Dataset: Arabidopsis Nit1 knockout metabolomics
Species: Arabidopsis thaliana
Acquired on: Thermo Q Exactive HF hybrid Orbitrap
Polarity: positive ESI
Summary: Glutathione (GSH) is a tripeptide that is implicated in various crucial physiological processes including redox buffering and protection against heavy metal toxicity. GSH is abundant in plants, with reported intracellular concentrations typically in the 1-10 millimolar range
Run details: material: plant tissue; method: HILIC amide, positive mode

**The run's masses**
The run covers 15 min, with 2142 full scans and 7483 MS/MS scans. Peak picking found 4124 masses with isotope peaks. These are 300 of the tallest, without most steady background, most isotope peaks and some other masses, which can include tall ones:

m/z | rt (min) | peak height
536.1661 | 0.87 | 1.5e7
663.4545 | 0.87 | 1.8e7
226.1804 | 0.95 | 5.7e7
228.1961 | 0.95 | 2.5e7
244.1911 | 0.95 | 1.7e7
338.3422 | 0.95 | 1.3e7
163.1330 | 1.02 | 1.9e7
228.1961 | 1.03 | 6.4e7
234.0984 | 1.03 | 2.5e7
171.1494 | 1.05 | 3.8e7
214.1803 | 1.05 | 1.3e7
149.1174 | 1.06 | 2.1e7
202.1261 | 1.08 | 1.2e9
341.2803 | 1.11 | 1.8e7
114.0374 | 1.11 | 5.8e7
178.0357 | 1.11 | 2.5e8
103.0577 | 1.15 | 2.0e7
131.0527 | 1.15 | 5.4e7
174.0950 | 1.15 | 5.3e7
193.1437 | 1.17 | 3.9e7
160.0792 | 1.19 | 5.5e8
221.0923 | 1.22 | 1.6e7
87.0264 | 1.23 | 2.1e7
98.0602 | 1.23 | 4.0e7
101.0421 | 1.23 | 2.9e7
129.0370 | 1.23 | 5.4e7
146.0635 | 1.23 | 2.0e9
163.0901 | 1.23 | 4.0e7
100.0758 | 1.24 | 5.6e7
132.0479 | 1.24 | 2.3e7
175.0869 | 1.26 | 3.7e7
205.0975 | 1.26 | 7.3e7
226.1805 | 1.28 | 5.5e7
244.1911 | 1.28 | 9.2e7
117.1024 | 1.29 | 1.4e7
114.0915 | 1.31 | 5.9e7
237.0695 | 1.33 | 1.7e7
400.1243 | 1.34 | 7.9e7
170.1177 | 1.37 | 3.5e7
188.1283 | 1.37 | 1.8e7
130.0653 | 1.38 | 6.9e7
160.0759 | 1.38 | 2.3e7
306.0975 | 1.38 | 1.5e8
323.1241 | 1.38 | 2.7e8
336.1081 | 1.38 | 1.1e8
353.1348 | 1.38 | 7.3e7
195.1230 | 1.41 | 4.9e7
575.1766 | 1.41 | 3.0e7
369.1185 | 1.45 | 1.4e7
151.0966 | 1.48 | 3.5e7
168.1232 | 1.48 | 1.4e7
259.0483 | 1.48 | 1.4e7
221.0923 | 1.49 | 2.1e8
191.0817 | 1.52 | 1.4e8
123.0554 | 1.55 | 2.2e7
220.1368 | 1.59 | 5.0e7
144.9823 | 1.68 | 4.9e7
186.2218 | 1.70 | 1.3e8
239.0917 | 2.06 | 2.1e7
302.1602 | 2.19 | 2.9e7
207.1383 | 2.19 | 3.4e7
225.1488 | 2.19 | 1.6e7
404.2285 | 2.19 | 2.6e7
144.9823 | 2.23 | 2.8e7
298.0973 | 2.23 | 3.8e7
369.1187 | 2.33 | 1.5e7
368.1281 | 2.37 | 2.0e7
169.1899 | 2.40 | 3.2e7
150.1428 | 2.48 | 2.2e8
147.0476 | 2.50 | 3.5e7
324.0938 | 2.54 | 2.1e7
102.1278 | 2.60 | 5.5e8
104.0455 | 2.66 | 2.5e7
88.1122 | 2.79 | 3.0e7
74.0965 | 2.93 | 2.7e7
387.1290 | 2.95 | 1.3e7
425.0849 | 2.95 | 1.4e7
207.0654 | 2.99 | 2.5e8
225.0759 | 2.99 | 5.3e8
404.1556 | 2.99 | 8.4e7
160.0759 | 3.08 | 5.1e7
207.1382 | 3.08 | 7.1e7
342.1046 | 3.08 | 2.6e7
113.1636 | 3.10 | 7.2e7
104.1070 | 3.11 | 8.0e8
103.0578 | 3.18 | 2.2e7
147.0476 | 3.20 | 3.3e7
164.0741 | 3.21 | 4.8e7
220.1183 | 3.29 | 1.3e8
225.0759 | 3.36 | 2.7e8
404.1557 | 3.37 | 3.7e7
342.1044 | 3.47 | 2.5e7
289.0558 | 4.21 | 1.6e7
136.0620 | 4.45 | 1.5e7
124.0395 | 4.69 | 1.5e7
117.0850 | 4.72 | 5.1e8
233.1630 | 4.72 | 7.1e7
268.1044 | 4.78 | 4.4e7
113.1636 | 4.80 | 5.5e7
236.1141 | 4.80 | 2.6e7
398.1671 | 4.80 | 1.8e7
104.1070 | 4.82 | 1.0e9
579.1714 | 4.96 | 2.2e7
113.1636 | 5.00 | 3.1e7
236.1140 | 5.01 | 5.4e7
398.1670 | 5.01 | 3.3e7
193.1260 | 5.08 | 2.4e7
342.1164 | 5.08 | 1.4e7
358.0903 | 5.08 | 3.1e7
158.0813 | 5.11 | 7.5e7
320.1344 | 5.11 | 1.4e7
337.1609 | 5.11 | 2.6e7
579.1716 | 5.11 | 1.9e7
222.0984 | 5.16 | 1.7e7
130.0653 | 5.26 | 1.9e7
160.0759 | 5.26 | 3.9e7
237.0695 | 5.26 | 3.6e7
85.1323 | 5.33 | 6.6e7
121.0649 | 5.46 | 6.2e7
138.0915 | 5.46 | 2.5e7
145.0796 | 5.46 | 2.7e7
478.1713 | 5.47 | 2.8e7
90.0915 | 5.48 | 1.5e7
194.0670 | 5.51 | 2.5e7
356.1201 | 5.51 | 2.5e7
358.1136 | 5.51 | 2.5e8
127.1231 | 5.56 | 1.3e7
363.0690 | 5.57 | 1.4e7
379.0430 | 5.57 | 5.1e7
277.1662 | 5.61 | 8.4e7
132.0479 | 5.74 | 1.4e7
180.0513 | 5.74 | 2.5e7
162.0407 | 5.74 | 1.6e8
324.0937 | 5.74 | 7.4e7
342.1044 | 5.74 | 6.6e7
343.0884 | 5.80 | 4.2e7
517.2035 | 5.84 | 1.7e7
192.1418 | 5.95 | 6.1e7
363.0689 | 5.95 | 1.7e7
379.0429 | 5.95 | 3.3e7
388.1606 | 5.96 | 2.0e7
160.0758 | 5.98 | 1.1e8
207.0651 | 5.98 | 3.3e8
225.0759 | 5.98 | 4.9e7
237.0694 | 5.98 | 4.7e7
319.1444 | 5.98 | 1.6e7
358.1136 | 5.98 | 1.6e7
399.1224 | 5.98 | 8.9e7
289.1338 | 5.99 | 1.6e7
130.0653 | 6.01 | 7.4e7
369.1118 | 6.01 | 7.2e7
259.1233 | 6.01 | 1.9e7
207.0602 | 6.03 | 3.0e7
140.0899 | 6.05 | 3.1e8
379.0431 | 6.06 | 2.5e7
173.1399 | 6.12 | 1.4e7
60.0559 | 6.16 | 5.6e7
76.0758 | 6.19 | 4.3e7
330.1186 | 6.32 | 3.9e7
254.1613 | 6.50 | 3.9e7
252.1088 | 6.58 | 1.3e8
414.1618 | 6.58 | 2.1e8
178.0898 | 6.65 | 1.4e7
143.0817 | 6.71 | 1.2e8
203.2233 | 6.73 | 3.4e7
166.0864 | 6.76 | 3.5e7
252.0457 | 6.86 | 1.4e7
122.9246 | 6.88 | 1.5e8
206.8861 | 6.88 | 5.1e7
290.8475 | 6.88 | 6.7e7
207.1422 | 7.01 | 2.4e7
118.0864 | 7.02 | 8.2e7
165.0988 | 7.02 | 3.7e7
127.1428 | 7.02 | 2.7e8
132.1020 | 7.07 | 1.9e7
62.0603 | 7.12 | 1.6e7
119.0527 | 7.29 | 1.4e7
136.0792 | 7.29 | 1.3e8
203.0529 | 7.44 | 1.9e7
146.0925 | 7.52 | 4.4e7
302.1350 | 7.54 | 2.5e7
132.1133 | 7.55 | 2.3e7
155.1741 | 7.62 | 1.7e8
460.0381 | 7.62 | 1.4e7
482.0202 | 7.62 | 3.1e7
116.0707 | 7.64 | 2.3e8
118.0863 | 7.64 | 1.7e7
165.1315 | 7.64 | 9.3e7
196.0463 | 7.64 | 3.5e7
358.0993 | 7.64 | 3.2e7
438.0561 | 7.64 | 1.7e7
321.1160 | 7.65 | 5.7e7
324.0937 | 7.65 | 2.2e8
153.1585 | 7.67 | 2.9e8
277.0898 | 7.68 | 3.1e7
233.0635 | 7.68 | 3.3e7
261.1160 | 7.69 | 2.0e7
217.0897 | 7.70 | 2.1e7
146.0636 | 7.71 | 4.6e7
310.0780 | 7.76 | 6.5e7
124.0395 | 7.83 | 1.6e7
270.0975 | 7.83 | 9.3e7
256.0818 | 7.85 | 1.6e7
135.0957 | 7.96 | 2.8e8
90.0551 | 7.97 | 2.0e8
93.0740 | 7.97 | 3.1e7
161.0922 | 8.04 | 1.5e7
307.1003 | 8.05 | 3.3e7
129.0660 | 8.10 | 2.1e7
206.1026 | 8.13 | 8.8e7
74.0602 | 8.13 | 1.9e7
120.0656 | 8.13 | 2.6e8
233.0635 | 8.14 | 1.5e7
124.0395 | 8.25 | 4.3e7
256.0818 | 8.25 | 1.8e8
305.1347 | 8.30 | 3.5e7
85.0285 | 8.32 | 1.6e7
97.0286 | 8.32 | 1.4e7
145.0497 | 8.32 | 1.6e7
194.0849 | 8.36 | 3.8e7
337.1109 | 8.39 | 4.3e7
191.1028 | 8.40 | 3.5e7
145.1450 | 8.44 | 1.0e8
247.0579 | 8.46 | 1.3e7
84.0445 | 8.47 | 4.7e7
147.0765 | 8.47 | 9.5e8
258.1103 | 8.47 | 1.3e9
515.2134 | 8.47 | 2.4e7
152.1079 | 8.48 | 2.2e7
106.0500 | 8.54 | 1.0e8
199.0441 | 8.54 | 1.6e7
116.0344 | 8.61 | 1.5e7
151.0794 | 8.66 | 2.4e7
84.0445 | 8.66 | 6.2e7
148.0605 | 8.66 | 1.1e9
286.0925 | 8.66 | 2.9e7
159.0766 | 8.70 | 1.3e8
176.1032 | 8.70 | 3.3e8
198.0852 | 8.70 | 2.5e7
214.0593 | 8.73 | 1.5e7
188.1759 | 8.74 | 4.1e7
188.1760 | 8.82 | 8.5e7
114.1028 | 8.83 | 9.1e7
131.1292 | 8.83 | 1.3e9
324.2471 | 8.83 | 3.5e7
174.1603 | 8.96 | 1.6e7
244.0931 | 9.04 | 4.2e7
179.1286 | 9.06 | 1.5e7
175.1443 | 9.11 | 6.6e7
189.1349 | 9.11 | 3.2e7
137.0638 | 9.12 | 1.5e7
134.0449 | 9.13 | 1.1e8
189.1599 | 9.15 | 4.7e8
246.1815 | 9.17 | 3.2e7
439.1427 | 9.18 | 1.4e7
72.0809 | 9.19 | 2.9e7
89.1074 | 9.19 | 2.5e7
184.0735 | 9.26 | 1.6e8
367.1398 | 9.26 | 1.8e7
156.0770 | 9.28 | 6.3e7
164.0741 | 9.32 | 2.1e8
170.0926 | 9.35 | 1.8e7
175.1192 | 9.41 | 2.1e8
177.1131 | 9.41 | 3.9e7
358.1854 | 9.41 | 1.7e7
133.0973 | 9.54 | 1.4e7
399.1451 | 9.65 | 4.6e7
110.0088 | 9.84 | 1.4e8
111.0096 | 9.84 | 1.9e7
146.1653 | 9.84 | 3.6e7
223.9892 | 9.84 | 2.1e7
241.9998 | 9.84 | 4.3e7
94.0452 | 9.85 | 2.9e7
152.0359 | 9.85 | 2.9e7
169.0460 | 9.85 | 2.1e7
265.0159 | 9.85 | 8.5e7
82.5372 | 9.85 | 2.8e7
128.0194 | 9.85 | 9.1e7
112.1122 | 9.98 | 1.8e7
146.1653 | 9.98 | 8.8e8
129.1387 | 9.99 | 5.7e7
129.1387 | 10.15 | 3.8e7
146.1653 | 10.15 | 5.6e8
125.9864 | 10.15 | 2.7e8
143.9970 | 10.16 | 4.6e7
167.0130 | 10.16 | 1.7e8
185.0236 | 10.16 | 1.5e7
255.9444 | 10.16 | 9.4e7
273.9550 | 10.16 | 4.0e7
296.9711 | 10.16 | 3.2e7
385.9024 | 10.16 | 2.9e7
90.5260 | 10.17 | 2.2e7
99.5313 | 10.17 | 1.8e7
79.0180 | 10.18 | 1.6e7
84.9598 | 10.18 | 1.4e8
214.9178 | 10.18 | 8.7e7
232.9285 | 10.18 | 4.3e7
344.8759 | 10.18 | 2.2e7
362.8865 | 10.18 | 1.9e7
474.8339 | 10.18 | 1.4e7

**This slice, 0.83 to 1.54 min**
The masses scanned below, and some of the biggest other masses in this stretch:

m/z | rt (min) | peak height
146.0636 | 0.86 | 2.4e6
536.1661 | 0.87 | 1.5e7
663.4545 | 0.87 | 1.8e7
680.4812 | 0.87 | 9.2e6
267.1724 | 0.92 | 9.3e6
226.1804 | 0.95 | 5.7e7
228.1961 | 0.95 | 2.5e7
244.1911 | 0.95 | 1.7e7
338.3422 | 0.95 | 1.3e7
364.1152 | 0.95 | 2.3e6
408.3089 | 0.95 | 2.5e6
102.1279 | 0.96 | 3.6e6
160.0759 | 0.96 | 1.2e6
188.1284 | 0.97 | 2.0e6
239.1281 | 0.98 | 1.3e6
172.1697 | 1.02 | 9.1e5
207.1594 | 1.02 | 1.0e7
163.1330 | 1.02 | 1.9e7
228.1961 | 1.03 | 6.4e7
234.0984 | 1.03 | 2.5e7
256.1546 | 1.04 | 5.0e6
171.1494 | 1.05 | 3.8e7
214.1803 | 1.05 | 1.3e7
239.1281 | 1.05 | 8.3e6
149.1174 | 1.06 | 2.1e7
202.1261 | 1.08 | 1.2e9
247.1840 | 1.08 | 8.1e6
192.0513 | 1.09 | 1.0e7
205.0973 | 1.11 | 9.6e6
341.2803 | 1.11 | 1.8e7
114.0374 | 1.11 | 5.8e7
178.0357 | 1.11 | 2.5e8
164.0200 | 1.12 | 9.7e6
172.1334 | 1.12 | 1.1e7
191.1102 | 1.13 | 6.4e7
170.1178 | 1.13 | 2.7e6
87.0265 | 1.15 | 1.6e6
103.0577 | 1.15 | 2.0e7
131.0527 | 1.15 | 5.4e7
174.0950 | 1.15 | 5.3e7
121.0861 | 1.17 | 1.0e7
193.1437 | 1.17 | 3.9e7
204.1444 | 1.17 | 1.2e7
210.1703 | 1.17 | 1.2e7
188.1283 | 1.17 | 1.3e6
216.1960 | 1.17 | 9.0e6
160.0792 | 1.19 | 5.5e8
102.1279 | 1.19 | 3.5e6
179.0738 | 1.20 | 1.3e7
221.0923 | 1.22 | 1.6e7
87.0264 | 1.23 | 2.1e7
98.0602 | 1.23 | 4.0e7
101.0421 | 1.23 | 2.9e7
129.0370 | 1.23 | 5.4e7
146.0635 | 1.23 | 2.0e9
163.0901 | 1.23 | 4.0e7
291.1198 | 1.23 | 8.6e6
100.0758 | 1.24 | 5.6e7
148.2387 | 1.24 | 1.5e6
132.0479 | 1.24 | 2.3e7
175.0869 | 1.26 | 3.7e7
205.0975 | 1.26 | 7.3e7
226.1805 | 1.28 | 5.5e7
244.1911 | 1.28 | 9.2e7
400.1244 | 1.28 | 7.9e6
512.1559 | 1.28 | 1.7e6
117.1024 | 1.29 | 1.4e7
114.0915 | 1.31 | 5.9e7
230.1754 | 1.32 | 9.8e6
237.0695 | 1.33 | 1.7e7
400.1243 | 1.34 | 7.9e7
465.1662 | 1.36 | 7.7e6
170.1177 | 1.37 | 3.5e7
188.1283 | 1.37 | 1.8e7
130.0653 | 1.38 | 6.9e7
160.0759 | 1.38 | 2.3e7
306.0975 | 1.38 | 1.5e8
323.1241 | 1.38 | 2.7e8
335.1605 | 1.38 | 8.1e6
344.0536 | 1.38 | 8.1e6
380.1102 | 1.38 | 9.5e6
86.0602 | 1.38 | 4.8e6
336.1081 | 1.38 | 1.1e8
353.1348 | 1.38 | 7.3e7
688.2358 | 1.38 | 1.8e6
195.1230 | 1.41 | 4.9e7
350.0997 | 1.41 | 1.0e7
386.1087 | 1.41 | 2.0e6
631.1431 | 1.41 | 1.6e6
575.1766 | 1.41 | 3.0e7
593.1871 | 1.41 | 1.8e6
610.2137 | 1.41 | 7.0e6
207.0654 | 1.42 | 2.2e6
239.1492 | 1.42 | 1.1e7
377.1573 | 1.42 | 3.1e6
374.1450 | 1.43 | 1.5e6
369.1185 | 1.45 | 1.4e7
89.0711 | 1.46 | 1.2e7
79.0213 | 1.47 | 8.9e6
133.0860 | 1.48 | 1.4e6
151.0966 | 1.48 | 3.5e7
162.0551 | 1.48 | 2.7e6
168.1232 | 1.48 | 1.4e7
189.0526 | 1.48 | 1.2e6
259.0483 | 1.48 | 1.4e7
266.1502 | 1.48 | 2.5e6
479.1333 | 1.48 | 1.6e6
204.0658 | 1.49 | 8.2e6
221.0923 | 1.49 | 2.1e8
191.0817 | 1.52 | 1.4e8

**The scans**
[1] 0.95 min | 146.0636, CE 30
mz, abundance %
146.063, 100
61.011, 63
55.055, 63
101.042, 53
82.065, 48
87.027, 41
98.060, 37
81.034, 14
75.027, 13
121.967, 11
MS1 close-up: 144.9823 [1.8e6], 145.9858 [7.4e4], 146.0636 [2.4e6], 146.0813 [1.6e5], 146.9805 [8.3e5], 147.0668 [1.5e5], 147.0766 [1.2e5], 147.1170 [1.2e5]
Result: Ion formula C6H12NOS+; adduct and structure open.
Peaks: 146.063 = C6H12NOS+ precursor; 101.042 = C5H9S+ loss of CH3NO; 98.060 = C5H8NO+ loss of CH4S; 87.027 = C4H7S+ loss of C2H5NO; 82.065 = C5H8N+ loss of CH4OS; 81.034 = C5H5O+; 75.027 = C3H7S+ loss of C3H5NO; 61.011 = C2H5S+ loss of C4H7NO; 55.055 = C4H7+ loss of C2H5NOS

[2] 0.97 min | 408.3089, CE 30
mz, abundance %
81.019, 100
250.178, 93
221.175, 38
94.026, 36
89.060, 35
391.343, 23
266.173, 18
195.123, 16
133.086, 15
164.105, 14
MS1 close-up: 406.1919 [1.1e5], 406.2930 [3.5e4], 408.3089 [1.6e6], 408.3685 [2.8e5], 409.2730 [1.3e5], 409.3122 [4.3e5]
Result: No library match. Formula: undetermined. Small ions: 133.086 C6H13O3+, 89.060 C4H9O2+.

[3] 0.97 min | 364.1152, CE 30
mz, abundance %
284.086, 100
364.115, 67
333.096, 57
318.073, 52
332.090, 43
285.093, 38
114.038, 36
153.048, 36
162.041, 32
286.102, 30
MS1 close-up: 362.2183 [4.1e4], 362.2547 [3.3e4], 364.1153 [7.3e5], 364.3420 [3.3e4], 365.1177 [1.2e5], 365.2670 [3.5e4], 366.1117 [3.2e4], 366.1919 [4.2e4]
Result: C17H22N3O2S2+; most likely C17H21N3O2S2 as [M+H]+. No structure assigned.
Peaks: 364.115 = C17H22N3O2S2+ precursor; 333.096 = C16H19N3OS2+•; 332.090 = C16H18N3OS2+ loss of CH4O; 318.073 = C15H16N3OS2+ loss of C2H6O; 286.102 = C15H16N3OS+ loss of C2H6OS; 285.093 = C15H15N3OS+•; 284.086 = C15H14N3OS+; 162.041 = C6H12NS2+; 153.048 = C7H9N2S+; 114.038 = C5H8NS+

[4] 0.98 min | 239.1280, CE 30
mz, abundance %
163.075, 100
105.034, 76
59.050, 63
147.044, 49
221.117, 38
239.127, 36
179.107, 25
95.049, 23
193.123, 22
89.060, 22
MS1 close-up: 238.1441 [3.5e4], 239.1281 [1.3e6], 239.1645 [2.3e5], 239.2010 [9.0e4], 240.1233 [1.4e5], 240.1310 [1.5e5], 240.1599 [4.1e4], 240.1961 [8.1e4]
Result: Ion formula probably C13H19O4+.
Peaks: 239.127 = C13H19O4+ precursor; 221.117 = C13H17O3+ loss of H2O; 193.123 = C12H17O2+ loss of CH2O2; 179.107 = C11H15O2+ loss of C2H4O2; 163.075 = C10H11O2+ loss of C3H8O2; 105.034 = C7H5O+; 95.049 = C6H7O+; 89.060 = C4H9O2+; 59.050 = C3H7O+

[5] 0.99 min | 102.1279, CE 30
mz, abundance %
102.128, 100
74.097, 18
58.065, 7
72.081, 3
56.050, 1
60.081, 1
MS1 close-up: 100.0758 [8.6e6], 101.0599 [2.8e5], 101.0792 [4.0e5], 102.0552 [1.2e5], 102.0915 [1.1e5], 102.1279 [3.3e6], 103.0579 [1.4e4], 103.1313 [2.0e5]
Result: C6H16N+; most likely C6H15N as [M+H]+. No structure assigned.
Peaks: 102.128 = C6H16N+ precursor; 74.097 = C4H12N+ loss of C2H4; 72.081 = C4H10N+ loss of C2H6; 58.065 = C3H8N+ loss of C3H8
Candidates for C6H15N [M+H]+, with the chance of each: Triethylamine, CCN(CC)CC, p=0.45; something else, p=0.55

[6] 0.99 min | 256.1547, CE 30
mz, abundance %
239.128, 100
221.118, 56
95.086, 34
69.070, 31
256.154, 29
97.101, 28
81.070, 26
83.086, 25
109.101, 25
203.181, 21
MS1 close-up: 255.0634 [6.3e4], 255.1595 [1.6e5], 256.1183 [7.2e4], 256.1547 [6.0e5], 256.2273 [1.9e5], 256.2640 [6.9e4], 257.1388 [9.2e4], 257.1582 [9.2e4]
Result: Ion formula C13H22NO4+; adduct and structure open.
Peaks: 256.154 = C13H22NO4+ precursor; 239.128 = C13H19O4+ loss of NH3; 221.118 = C13H17O3+ loss of H2O + NH3; 109.101 = C8H13+; 97.101 = C7H13+; 95.086 = C7H11+; 83.086 = C6H11+; 81.070 = C6H9+; 69.070 = C5H9+

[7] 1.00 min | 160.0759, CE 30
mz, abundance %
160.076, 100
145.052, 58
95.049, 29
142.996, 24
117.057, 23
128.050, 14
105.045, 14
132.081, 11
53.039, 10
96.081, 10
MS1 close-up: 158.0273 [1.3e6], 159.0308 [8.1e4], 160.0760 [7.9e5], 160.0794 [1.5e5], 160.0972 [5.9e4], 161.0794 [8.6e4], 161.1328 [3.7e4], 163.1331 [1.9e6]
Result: Ion formula C10H10NO+; adduct and structure open.
Peaks: 145.052 = C9H7NO+•; 132.081 = C9H10N+ loss of CO; 128.050 = C9H6N+ loss of CH4O; 117.057 = C8H7N+•; 95.049 = C6H7O+ loss of C4H3N; 53.039 = C4H5+

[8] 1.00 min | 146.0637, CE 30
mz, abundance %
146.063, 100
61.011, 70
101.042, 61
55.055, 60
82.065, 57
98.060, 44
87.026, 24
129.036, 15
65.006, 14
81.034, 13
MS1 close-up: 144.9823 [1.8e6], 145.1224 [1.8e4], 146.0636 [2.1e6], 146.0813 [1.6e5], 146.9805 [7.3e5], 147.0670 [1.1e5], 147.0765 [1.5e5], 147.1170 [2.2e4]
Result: Ion formula C6H12NOS+; adduct and structure open.
Peaks: 146.063 = C6H12NOS+ precursor; 129.036 = C6H9OS+ loss of NH3; 101.042 = C5H9S+ loss of CH3NO; 98.060 = C5H8NO+ loss of CH4S; 87.026 = C4H7S+ loss of C2H5NO; 82.065 = C5H8N+ loss of CH4OS; 81.034 = C5H5O+; 65.006 = CH5OS+ loss of C5H7N; 61.011 = C2H5S+ loss of C4H7NO; 55.055 = C4H7+ loss of C2H5NOS

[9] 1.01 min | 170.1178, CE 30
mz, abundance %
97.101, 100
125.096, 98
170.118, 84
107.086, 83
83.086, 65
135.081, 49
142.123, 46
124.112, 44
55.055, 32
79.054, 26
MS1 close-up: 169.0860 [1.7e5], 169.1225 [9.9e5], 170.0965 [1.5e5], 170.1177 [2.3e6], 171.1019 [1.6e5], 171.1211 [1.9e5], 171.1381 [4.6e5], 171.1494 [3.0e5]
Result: Ion formula C9H16NO2+; adduct and structure open.
Peaks: 170.118 = C9H16NO2+ precursor; 142.123 = C8H16NO+ loss of CO; 135.081 = C9H11O+ loss of H2O + NH3; 125.096 = C8H13O+ loss of CH3NO; 124.112 = C8H14N+ loss of CH2O2; 107.086 = C8H11+ loss of CH5NO2; 97.101 = C7H13+ loss of C2H3NO2; 83.086 = C6H11+ loss of C3H5NO2; 79.054 = C6H7+ loss of C3H9NO2; 55.055 = C4H7+

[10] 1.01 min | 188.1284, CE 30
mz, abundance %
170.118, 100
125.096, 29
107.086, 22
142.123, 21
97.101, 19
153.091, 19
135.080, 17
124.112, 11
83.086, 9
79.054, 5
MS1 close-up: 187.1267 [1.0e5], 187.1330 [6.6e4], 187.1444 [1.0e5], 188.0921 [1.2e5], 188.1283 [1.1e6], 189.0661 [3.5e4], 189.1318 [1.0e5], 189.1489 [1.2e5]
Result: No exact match. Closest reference: Azelaic acid, O=C(O)CCCCCCCC(=O)O ([M+H]+ 189.1121), shifted by -0.9840 (+HN -O). Formula C9H17NO3, [M+H]+. Most simply O replaced by NH (such as acid to amide), position undetermined. The link is tentative.
Peaks: 170.118 = C9H16NO2+ loss of H2O; 153.091 = C9H13O2+ loss of H2O + NH3; 142.123 = C8H16NO+ loss of CH2O2; 135.080 = C9H11O+ loss of 2 H2O + NH3; 125.096 = C8H13O+ loss of CH5NO2; 124.112 = C8H14N+ loss of CH2O2 + H2O; 107.086 = C8H11+; 97.101 = C7H13+ loss of C2H5NO3; 83.086 = C6H11+; 79.054 = C6H7+

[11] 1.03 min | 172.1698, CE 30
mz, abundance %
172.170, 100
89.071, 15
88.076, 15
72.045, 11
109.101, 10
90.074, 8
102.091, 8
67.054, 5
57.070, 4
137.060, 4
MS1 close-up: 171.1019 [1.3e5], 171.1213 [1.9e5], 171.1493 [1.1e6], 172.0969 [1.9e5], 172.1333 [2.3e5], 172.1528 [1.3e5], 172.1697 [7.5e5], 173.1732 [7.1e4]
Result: C10H22NO+; most likely C10H21NO as [M+H]+. No structure assigned.
Peaks: 172.170 = C10H22NO+ precursor; 109.101 = C8H13+; 102.091 = C5H12NO+ loss of C5H10; 88.076 = C4H10NO+ loss of C6H12; 72.045 = C3H6NO+; 67.054 = C5H7+; 57.070 = C4H9+
Candidates for C10H21NO [M+H]+, with the chance of each: Decanamide, CCCCCCCCCC(N)=O, p=0.32; something else, p=0.68

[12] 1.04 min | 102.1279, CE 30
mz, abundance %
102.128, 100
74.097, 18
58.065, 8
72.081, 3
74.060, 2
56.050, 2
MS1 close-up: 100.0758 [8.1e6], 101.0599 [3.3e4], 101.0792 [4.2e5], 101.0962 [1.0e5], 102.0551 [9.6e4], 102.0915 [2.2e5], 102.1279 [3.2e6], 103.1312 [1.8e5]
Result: C6H16N+; most likely C6H15N as [M+H]+. No structure assigned. Likely class: Organonitrogen compounds.
Peaks: 102.128 = C6H16N+ precursor; 74.097 = C4H12N+ loss of C2H4; 72.081 = C4H10N+ loss of C2H6; 58.065 = C3H8N+ loss of C3H8
Candidates for C6H15N [M+H]+, with the chance of each: Triethylamine, CCN(CC)CC, p=0.45; something else, p=0.55

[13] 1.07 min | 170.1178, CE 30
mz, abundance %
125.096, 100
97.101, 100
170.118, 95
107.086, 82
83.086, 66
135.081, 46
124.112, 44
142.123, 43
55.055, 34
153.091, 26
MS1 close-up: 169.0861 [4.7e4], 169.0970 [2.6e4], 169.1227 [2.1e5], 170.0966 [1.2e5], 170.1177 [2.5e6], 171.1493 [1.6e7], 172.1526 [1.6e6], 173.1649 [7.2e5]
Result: Ion formula C9H16NO2+; adduct and structure open.
Peaks: 170.118 = C9H16NO2+ precursor; 153.091 = C9H13O2+ loss of NH3; 142.123 = C8H16NO+ loss of CO; 135.081 = C9H11O+ loss of H2O + NH3; 125.096 = C8H13O+ loss of CH3NO; 124.112 = C8H14N+ loss of CH2O2; 107.086 = C8H11+ loss of CH5NO2; 97.101 = C7H13+ loss of C2H3NO2; 83.086 = C6H11+ loss of C3H5NO2; 55.055 = C4H7+

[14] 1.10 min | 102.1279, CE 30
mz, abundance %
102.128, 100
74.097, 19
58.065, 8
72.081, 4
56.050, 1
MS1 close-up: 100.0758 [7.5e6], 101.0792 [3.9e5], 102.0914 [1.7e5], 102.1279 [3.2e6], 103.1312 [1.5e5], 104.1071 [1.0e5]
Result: C6H16N+; most likely C6H15N as [M+H]+. No structure assigned.
Peaks: 102.128 = C6H16N+ precursor; 74.097 = C4H12N+ loss of C2H4; 72.081 = C4H10N+ loss of C2H6; 58.065 = C3H8N+ loss of C3H8
Candidates for C6H15N [M+H]+, with the chance of each: Triethylamine, CCN(CC)CC, p=0.45; something else, p=0.55

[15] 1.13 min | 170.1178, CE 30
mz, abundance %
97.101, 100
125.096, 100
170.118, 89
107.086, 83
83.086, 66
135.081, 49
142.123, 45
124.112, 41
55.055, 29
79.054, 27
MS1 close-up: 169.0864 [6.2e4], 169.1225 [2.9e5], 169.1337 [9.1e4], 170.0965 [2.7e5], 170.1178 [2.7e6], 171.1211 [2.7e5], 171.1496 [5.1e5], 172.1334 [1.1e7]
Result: Ion formula C9H16NO2+; adduct and structure open.
Peaks: 170.118 = C9H16NO2+ precursor; 142.123 = C8H16NO+ loss of CO; 135.081 = C9H11O+ loss of H2O + NH3; 125.096 = C8H13O+ loss of CH3NO; 124.112 = C8H14N+ loss of CH2O2; 107.086 = C8H11+ loss of CH5NO2; 97.101 = C7H13+ loss of C2H3NO2; 83.086 = C6H11+ loss of C3H5NO2; 79.054 = C6H7+ loss of C3H9NO2; 55.055 = C4H7+

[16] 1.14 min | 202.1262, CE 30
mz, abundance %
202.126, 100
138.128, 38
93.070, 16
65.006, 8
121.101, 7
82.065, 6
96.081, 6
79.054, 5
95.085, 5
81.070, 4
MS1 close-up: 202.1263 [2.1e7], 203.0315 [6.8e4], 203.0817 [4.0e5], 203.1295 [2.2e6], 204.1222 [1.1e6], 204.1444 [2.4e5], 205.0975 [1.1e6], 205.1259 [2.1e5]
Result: Putatively 9-methanesulfinylnonanenitrile (C10H19NOS, [M+H]+): CS(=O)CCCCCCCCC#N.
Peaks: 202.126 = C10H20NOS+ precursor; 138.128 = C9H16N+ (*CCCCCCCCC#N); 121.101 = C9H13+; 96.081 = C6H10N+ (*CCCCCC#N); 95.085 = C7H11+; 93.070 = C7H9+; 82.065 = C5H8N+ (*CCCCC#N); 81.070 = C6H9+; 79.054 = C6H7+

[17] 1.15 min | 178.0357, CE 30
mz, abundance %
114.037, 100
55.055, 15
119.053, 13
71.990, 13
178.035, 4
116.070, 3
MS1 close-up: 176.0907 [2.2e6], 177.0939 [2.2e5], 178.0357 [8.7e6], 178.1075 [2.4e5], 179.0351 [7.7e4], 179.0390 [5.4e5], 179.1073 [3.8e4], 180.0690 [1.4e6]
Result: Putatively sulforaphane (C6H11NOS2, [M+H]+): CS(=O)CCCCN=C=S.
Peaks: 178.035 = C6H12NOS2+ precursor; 119.053 = C5H11OS+ (*CCCCS(C)=O); 114.037 = C5H8NS+ (*CCCCN=C=S); 71.990 = C2H2NS+; 55.055 = C4H7+

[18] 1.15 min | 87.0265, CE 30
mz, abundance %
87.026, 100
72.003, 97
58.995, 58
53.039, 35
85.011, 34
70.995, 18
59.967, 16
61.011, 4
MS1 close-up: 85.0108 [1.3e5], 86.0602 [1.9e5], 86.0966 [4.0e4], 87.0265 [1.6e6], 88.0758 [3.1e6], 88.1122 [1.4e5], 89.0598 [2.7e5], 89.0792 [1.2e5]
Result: Ion formula C4H7S+; adduct and structure open. May be an in-source fragment.
Peaks: 87.026 = C4H7S+ precursor; 70.995 = C3H3S+ loss of CH4; 58.995 = C2H3S+ loss of C2H4; 53.039 = C4H5+ loss of H2S

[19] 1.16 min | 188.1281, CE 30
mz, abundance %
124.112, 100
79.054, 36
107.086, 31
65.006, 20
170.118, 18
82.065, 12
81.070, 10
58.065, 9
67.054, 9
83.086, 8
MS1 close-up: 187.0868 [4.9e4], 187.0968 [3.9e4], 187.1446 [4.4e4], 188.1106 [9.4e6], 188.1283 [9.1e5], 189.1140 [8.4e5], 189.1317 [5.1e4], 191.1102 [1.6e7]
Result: C9H18NO3+; most likely C9H17NO3 as [M+H]+. No structure assigned.
Peaks: 170.118 = C9H16NO2+ loss of H2O; 124.112 = C8H14N+ loss of CH2O2 + H2O; 107.086 = C8H11+; 83.086 = C6H11+; 82.065 = C5H8N+; 81.070 = C6H9+; 79.054 = C6H7+; 67.054 = C5H7+; 58.065 = C3H8N+

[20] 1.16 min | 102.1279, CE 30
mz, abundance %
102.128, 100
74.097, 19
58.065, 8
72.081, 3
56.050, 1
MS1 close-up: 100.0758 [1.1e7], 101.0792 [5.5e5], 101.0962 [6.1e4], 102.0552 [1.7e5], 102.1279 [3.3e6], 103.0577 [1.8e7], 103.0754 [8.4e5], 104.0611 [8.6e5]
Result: C6H16N+; most likely C6H15N as [M+H]+. No structure assigned.
Peaks: 102.128 = C6H16N+ precursor; 74.097 = C4H12N+ loss of C2H4; 72.081 = C4H10N+ loss of C2H6; 58.065 = C3H8N+ loss of C3H8
Candidates for C6H15N [M+H]+, with the chance of each: Triethylamine, CCN(CC)CC, p=0.45; something else, p=0.55

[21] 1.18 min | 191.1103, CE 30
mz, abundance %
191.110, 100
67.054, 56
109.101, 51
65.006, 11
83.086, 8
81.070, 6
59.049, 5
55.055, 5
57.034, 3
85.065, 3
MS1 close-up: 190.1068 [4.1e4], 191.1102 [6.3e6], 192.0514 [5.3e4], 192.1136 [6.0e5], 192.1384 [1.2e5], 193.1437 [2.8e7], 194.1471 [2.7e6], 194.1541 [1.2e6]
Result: Ion formula C9H19O2S+; adduct and structure open.
Peaks: 191.110 = C9H19O2S+ precursor; 109.101 = C8H13+; 85.065 = C5H9O+; 83.086 = C6H11+; 81.070 = C6H9+; 67.054 = C5H7+; 65.006 = CH5OS+; 59.049 = C3H7O+; 57.034 = C3H5O+; 55.055 = C4H7+

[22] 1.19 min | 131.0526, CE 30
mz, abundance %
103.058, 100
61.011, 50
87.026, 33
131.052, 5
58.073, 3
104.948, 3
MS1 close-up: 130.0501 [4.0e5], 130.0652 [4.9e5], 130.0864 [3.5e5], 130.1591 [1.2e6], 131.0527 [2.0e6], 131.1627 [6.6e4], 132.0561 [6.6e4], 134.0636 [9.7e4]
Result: Ion formula C6H11OS+; adduct and structure open.
Peaks: 131.052 = C6H11OS+ precursor; 103.058 = C5H11S+ loss of CO; 87.026 = C4H7S+ loss of C2H4O; 61.011 = C2H5S+ loss of C4H6O
Candidates, with the chance of each: 5-methylsulfanylpentanoic acid, CSCCCCC(=O)O as [M+H-H2O]+, p=0.32; 5-methylsulfanylpent-2-enal, CSCCC=CC=O as [M+H]+, p=0.03; something else, p=0.65

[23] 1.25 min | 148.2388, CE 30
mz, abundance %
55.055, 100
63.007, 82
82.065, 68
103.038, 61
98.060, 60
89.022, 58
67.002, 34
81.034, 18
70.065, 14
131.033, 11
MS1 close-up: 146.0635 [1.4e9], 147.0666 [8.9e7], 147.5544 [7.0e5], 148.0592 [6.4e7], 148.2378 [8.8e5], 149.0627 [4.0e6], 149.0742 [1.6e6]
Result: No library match. Formula: undetermined. The spectrum may be mixed.

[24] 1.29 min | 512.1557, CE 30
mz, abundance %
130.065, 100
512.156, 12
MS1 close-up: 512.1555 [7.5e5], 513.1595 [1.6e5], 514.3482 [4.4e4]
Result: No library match. Tentative formulas, best first: C18H30N3O12S+ 0.30. Small ions: 130.065 C9H8N+.

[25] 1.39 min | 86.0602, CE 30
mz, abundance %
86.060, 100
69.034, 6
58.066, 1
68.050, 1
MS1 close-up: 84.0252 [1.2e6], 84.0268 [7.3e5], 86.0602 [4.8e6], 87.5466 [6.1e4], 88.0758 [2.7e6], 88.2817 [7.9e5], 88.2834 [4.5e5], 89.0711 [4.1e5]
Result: [M+H]+ of C4H7NO; a weak lead is 2-Pyrrolidinone, OC1=NCCC1 or something close to it.
Peaks: 86.060 = C4H8NO+ precursor; 69.034 = C4H5O+ loss of NH3; 68.050 = C4H6N+ loss of H2O; 58.066 = C3H8N+ loss of CO
Candidates, with the chance of each: 2-Pyrrolidinone, OC1=NCCC1 as [M+H]+, p=0.33; gamma-Aminobutyric acid, NCCCC(=O)O as [M+H-H2O]+, p=0.05; something else, p=0.62

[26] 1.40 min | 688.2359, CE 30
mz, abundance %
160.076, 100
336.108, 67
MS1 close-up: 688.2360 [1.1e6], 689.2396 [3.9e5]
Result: [2M+NH4]+ of C16H17NO7; a weak lead is COn1cc(CC2(O)C(=O)OC3C(O)COC32O)c2ccccc21 or something close to it. Another ion of the same compound would help confirm this.
Peaks: 336.108 = C16H18NO7+; 160.076 = C10H10NO+

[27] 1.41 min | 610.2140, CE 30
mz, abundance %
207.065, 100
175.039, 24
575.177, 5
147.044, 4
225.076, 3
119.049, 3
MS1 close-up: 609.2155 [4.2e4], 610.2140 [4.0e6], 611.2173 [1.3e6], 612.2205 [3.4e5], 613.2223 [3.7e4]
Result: Disinapoyl Hexoside, COc1cc(C=CC(=O)OC2OC(CO)C(O)C(O)C2OC(=O)C=Cc2cc(OC)c(O)c(OC)c2)cc(OC)c1O or a close isomer (C28H32O14, [M+NH4]+).
Peaks: 575.177 = C28H31O13+ loss of H2O + NH3; 207.065 = C11H11O4+; 175.039 = C10H7O3+; 147.044 = C9H7O2+
Candidates for C28H32O14 [M+NH4]+, with the chance of each: Disinapoyl Hexoside, COc1cc(C=CC(=O)OC2OC(CO)C(O)C(O)C2OC(=O)C=Cc2cc(OC)c(O)c(OC)c2)cc(OC)c1O, p=0.25; COc1cc(C=CC(=O)OC2OC(CO)C(O)C(OC(=O)C=Cc3cc(OC)c(O)c(OC)c3)C2O)cc(OC)c1O, p=0.17; COc1cc(C=CC(=O)OCC2OC(O)C(O)C(OC(=O)C=Cc3cc(OC)c(O)c(OC)c3)C2O)cc(OC)c1O (in silico), p=0.04; COc1cc(C=CC(=O)OCC2OC(OC(=O)C=Cc3cc(OC)c(O)c(OC)c3)C(O)C(O)C2O)cc(OC)c1O, p=0.03; something else, p=0.51

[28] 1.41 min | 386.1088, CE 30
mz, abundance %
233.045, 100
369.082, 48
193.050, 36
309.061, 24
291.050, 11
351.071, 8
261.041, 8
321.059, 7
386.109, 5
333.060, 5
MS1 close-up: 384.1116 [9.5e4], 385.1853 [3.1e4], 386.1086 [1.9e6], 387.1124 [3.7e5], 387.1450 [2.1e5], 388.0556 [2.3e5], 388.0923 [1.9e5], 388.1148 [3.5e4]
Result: C16H20NO10+; most likely C16H16O10 as [M+NH4]+. No structure assigned.
Peaks: 386.109 = C16H20NO10+ precursor; 369.082 = C16H17O10+ loss of NH3; 351.071 = C16H15O9+ loss of H2O + NH3; 333.060 = C16H13O8+ loss of 2 H2O + NH3; 309.061 = C14H13O8+ loss of C2H7NO2; 291.050 = C14H11O7+; 233.045 = C12H9O5+; 193.050 = C10H9O4+

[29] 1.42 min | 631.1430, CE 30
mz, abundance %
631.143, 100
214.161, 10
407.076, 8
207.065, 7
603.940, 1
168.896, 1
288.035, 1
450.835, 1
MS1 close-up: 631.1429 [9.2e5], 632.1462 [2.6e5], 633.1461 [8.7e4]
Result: Comes out with scan 27, and together they fit one molecule, C28H32O14, as [M+NH4]+ there and [M+K]+ here. That would make the ion C28H32KO14+.

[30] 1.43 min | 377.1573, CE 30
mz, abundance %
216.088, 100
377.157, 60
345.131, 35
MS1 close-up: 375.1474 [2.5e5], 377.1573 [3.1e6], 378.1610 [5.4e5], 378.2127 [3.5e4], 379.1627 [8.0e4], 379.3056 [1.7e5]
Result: [M+H]+ of C16H20N6O5; best candidate, uncertain: COC(=O)NC(CCc1c(C)nc2n(C)c3nc[nH]c3c(=O)n12)C(=O)OC. This scan alone may not settle the call.
Peaks: 377.157 = C16H21N6O5+ precursor; 345.131 = C15H17N6O4+ loss of CH4O; 216.088 = C10H10N5O+
Candidates for C16H20N6O5 [M+H]+, with the chance of each: COC(=O)NC(CCc1c(C)nc2n(C)c3nc[nH]c3c(=O)n12)C(=O)OC, p=0.69; something else, p=0.31

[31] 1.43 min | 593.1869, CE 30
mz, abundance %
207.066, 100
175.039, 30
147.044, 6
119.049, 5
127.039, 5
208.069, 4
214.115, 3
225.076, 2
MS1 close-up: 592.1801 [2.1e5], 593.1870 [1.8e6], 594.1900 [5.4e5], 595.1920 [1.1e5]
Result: Elutes with scan 27, and the two masses fit one molecule, C28H32O14, as [M+NH4]+ there and [M+H]+ here. [M+H]+ of C28H32O14; a weak lead is Disinapoyl Hexoside, COc1cc(C=CC(=O)OC2OC(CO)C(O)C(O)C2OC(=O)C=Cc2cc(OC)c(O)c(OC)c2)cc(OC)c1O or something close to it. Likely class: Cinnamic acids and derivatives.
Peaks: 207.066 = C11H11O4+; 175.039 = C10H7O3+; 147.044 = C9H7O2+; 127.039 = C6H7O3+; 119.049 = C8H7O+

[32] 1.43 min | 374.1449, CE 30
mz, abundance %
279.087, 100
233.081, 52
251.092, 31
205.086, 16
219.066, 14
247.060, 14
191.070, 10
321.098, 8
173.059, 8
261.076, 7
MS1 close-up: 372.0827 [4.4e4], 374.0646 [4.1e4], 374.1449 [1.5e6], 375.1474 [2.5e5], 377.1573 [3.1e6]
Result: C16H24NO9+; most likely C16H20O9 as [M+NH4]+. No structure assigned.
Peaks: 321.098 = C16H17O7+ loss of 2 H2O + NH3; 279.087 = C14H15O6+; 261.076 = C14H13O5+; 251.092 = C13H15O5+; 247.060 = C13H11O5+; 233.081 = C13H13O4+; 205.086 = C12H13O3+; 191.070 = C11H11O3+; 173.059 = C11H9O2+

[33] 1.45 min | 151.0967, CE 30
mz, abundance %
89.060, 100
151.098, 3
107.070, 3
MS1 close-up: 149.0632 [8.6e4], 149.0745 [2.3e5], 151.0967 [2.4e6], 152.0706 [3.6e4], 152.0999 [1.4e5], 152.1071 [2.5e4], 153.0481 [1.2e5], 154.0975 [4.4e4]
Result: Likely Triethylene glycol, OCCOCCOCCO (C6H14O4, [M+H]+).
Peaks: 151.098 = C6H15O4+ precursor; 89.060 = C4H9O2+ (*CCOCCO)
Candidates for C6H14O4 [M+H]+, with the chance of each: Triethylene glycol, OCCOCCOCCO, p=0.73; something else, p=0.27

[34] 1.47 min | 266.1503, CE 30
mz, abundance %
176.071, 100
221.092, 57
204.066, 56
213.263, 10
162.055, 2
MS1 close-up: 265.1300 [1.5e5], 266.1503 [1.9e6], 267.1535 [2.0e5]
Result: Ion formula probably C13H20N3O3+.
Peaks: 221.092 = C11H13N2O3+ loss of C2H7N; 176.071 = C10H10NO2+ loss of C3H10N2O

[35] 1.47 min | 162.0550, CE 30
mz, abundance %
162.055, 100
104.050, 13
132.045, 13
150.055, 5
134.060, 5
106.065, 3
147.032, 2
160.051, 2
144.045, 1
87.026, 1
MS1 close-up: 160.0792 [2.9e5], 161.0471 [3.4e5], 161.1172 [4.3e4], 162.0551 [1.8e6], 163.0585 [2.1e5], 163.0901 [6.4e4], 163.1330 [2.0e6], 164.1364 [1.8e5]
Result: Ion formula C9H8NO2+; adduct and structure open.
Peaks: 147.032 = C8H5NO2+•; 144.045 = C9H6NO+ loss of H2O; 134.060 = C8H8NO+ loss of CO; 132.045 = C8H6NO+ loss of CH2O; 106.065 = C7H8N+ loss of C2O2; 104.050 = C7H6N+ loss of C2H2O2

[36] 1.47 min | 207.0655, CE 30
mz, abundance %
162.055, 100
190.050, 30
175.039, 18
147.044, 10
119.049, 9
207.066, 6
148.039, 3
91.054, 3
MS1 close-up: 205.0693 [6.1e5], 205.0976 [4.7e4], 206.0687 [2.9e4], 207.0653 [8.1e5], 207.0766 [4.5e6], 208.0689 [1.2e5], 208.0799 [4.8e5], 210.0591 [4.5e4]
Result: Ion formula C11H11O4+; adduct and structure open. May be an in-source fragment. Some main peaks are unassigned, so the spectrum may be mixed. The spectrum may be mixed.

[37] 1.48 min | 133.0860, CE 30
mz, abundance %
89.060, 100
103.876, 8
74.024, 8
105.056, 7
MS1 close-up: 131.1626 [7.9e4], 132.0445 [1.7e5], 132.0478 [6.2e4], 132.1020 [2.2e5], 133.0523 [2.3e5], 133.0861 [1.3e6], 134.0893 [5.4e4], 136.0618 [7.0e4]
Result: Ion formula C6H13O3+; adduct and structure open. May be an in-source fragment.
Peaks: 89.060 = C4H9O2+ loss of C2H4O

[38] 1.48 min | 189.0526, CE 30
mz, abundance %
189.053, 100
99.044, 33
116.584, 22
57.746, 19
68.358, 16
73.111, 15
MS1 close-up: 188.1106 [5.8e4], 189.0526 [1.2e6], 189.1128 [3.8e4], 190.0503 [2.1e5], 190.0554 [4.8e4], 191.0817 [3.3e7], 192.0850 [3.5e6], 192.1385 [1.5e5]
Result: Appears at about the same time as scan 33, and together they fit one molecule, C6H14O4, as [M+H]+ there and [M+K]+ here. The ion is then C6H14KO4+.

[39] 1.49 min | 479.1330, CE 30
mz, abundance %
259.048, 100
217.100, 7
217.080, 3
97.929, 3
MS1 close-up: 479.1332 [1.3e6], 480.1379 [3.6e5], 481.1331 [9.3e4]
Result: Ion formula C22H24KN4O6+; adduct and structure open. Another ion of the same compound would help confirm this.
Peaks: 259.048 = C11H12KN2O3+; 217.100 = C12H18KO+

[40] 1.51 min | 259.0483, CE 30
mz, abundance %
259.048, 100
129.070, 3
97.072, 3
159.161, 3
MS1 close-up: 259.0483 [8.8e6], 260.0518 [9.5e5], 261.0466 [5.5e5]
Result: Ion formula C11H12KN2O3+; adduct and structure open. Another ion of the same compound would help confirm this.

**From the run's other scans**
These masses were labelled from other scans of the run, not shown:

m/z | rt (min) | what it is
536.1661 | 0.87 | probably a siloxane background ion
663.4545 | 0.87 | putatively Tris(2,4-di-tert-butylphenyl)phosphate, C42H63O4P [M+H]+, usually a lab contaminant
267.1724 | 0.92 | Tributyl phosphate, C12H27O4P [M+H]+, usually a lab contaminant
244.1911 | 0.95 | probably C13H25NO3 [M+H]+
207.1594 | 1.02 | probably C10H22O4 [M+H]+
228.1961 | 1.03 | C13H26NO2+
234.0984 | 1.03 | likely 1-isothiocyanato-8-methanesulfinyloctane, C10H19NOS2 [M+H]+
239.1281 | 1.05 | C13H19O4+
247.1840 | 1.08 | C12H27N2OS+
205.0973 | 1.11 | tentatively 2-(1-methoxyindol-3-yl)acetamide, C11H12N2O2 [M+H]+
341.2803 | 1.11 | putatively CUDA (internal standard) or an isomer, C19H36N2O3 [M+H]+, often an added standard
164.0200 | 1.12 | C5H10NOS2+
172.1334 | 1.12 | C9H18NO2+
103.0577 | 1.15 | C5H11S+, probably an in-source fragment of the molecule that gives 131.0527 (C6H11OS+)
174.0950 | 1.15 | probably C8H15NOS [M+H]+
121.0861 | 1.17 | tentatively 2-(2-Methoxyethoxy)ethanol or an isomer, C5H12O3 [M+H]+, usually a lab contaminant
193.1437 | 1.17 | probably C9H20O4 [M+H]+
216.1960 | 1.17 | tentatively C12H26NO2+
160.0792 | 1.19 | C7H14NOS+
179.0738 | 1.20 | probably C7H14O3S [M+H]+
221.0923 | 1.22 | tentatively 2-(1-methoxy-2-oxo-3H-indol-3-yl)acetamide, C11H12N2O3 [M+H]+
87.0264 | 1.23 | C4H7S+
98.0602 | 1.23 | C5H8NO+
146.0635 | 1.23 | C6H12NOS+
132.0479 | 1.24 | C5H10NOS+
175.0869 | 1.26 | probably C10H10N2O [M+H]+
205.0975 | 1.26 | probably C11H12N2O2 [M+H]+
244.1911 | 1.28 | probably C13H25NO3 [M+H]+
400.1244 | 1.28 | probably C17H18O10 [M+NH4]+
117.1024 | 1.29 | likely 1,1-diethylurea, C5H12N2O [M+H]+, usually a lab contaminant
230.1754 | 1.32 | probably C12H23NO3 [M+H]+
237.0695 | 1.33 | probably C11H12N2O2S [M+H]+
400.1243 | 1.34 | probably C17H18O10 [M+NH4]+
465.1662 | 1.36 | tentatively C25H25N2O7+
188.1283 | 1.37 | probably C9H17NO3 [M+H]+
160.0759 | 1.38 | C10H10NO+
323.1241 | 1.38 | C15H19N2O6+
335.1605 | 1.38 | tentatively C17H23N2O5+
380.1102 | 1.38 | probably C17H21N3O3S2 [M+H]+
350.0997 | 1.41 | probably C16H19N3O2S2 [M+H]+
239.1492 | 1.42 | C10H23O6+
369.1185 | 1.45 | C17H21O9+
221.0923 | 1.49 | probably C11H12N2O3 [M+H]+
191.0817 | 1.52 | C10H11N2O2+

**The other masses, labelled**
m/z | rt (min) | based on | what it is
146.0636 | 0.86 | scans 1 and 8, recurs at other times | C6H12NOS+ (perhaps background, or a peak's tail)
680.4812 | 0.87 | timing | probably [M+NH4]+ of the molecule that gives 663.4545 (putatively Tris(2,4-di-tert-butylphenyl)phosphate), usually a lab contaminant
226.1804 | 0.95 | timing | probably [M+H-H2O]+ of the molecule that gives 244.1911 (C13H25NO3)
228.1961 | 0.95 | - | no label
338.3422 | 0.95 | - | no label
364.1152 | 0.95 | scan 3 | probably C17H21N3O2S2 [M+H]+
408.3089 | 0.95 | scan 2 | no label
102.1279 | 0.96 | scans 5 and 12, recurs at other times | probably C6H15N [M+H]+ (perhaps background, or a peak's tail)
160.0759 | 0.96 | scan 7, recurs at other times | C10H10NO+ (perhaps background, or a peak's tail)
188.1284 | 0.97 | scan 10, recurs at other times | probably C9H17NO3 [M+H]+ (perhaps background, or a peak's tail)
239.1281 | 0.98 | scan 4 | tentatively C13H19O4+
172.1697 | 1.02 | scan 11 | probably C10H21NO [M+H]+
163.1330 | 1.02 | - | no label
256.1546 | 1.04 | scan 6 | C13H22NO4+
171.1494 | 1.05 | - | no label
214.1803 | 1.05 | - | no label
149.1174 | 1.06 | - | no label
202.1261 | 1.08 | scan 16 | putatively 9-methanesulfinylnonanenitrile, C10H19NOS [M+H]+
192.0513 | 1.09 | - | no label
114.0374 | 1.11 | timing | probably an in-source fragment of the molecule that gives 178.0357 (putatively sulforaphane)
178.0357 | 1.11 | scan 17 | putatively sulforaphane, C6H11NOS2 [M+H]+
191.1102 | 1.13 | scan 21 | C9H19O2S+
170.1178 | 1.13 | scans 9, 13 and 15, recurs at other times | C9H16NO2+ (perhaps background, or a peak's tail)
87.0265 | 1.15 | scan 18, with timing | C4H7S+, probably an in-source fragment of the molecule that gives 131.0527 (C6H11OS+)
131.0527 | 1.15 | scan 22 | C6H11OS+
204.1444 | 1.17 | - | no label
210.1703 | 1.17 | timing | probably [M+NH4]+ of the molecule that gives 193.1437 (C9H20O4)
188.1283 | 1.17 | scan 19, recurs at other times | probably C9H17NO3 [M+H]+ (perhaps background, or a peak's tail)
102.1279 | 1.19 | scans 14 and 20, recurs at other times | probably C6H15N [M+H]+ (perhaps background, or a peak's tail)
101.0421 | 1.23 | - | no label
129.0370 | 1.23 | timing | probably [M+H-NH3]+ of the molecule that gives 146.0635 (C6H11NOS)
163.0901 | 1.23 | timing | probably [M+NH4]+ of the molecule that gives 146.0635 (C6H11NOS)
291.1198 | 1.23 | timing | probably [2M+H]+ of the molecule that gives 146.0635 (C6H11NOS)
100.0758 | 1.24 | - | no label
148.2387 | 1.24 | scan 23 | no label
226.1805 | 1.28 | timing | probably [M+H-H2O]+ of the molecule that gives 244.1911 (C13H25NO3)
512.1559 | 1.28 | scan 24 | no label
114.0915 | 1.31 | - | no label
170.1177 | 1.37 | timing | probably [M+H-H2O]+ of the molecule that gives 188.1283 (C9H17NO3)
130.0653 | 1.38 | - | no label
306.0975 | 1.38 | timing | probably [M+H]+ of the molecule that gives 323.1241 (C15H15NO6)
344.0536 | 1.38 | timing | probably [M+K]+ of the molecule that gives 323.1241 (C15H15NO6)
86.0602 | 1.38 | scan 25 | tentatively 2-Pyrrolidinone or an isomer, C4H7NO [M+H]+
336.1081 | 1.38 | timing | probably [M+H]+ of the molecule that gives 688.2358 (tentatively COn1cc(CC2(O)C(=O)OC3C(O)COC32O)c2ccccc21 or an isomer)
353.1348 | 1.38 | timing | probably [M+NH4]+ of the molecule that gives 688.2358 (tentatively COn1cc(CC2(O)C(=O)OC3C(O)COC32O)c2ccccc21 or an isomer)
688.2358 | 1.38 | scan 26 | tentatively COn1cc(CC2(O)C(=O)OC3C(O)COC32O)c2ccccc21 or an isomer, C16H17NO7 [2M+NH4]+
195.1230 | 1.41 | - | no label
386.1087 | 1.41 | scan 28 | probably C16H16O10 [M+NH4]+
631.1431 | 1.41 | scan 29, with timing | probably [M+K]+ of the molecule that gives 610.2137 (Disinapoyl Hexoside or an isomer)
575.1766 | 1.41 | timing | probably [M+H-H2O]+ of the molecule that gives 610.2137 (Disinapoyl Hexoside or an isomer)
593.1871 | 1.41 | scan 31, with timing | probably [M+H]+ of the molecule that gives 610.2137 (Disinapoyl Hexoside or an isomer)
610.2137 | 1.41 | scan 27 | Disinapoyl Hexoside or an isomer, C28H32O14 [M+NH4]+
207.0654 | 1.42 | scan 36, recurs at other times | probably C11H11O4+ (the spectrum may be mixed) (perhaps background, or a peak's tail)
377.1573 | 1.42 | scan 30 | tentatively COC(=O)NC(CCc1c(C)nc2n(C)c3nc[nH]c3c(=O)n12)C(=O)OC, C16H20N6O5 [M+H]+
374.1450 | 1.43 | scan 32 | probably C16H20O9 [M+NH4]+
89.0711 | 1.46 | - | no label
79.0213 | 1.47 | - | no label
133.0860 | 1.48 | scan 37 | C6H13O3+
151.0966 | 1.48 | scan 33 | likely Triethylene glycol, C6H14O4 [M+H]+, usually a lab contaminant
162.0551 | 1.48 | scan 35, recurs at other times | C9H8NO2+ (perhaps background, or a peak's tail)
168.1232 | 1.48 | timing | probably [M+NH4]+ of the molecule that gives 151.0966 (likely Triethylene glycol), usually a lab contaminant
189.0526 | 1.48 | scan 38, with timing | probably [M+K]+ of the molecule that gives 151.0966 (likely Triethylene glycol), usually a lab contaminant
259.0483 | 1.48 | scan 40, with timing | probably [M+K]+ of the molecule that gives 221.0923 (C11H12N2O3)
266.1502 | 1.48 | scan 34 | tentatively C13H20N3O3+
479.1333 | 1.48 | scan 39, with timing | probably [2M+K]+ of the molecule that gives 221.0923 (C11H12N2O3)
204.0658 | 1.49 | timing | probably [M+H-NH3]+ of the molecule that gives 221.0923 (C11H12N2O3)

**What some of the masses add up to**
- At 0.87 min, 2 masses probably come from one molecule, putatively Tris(2,4-di-tert-butylphenyl)phosphate (C42H63O4P), usually a lab contaminant: 663.4545 [M+H]+ and 680.4812 [M+NH4]+.
- At 0.95 min, 2 masses probably come from one molecule, C13H25NO3: 244.1911 [M+H]+ and 226.1804 [M+H-H2O]+.
- At 1.11 min, 2 masses probably come from one molecule, putatively sulforaphane (C6H11NOS2): 178.0357 [M+H]+ and 114.0374 fragment.
- At 1.17 min, 2 masses probably come from one molecule, C9H20O4: 193.1437 [M+H]+ and 210.1703 [M+NH4]+.
- At 1.23 min, 4 masses probably come from one molecule, C6H11NOS: 146.0635 [M+H]+, 163.0901 [M+NH4]+, 291.1198 [2M+H]+ and 129.0370 [M+H-NH3]+.
- At 1.28 min, 2 masses probably come from one molecule, C13H25NO3: 244.1911 [M+H]+ and 226.1805 [M+H-H2O]+.
- At 1.37 min, 2 masses probably come from one molecule, C9H17NO3: 188.1283 [M+H]+ and 170.1177 [M+H-H2O]+.
- At 1.38 min, 3 masses probably come from one molecule, C15H15NO6: 323.1241 [M+NH4]+, 306.0975 [M+H]+ and 344.0536 [M+K]+.
- At 1.38 min, 3 masses probably come from one molecule, tentatively COn1cc(CC2(O)C(=O)OC3C(O)COC32O)c2ccccc21 or an isomer (C16H17NO7): 688.2358 [2M+NH4]+, 336.1081 [M+H]+ and 353.1348 [M+NH4]+.
- At 1.41 min, 4 masses probably come from one molecule, Disinapoyl Hexoside or an isomer (C28H32O14): 610.2137 [M+NH4]+, 593.1871 [M+H]+, 631.1431 [M+K]+ and 575.1766 [M+H-H2O]+.
- At 1.48 min, 3 masses probably come from one molecule, likely Triethylene glycol (C6H14O4), usually a lab contaminant: 151.0966 [M+H]+, 168.1232 [M+NH4]+ and 189.0526 [M+K]+.
- At 1.49 min, 4 masses probably come from one molecule, C11H12N2O3: 221.0923 [M+H]+, 259.0483 [M+K]+, 479.1333 [2M+K]+ and 204.0658 [M+H-NH3]+.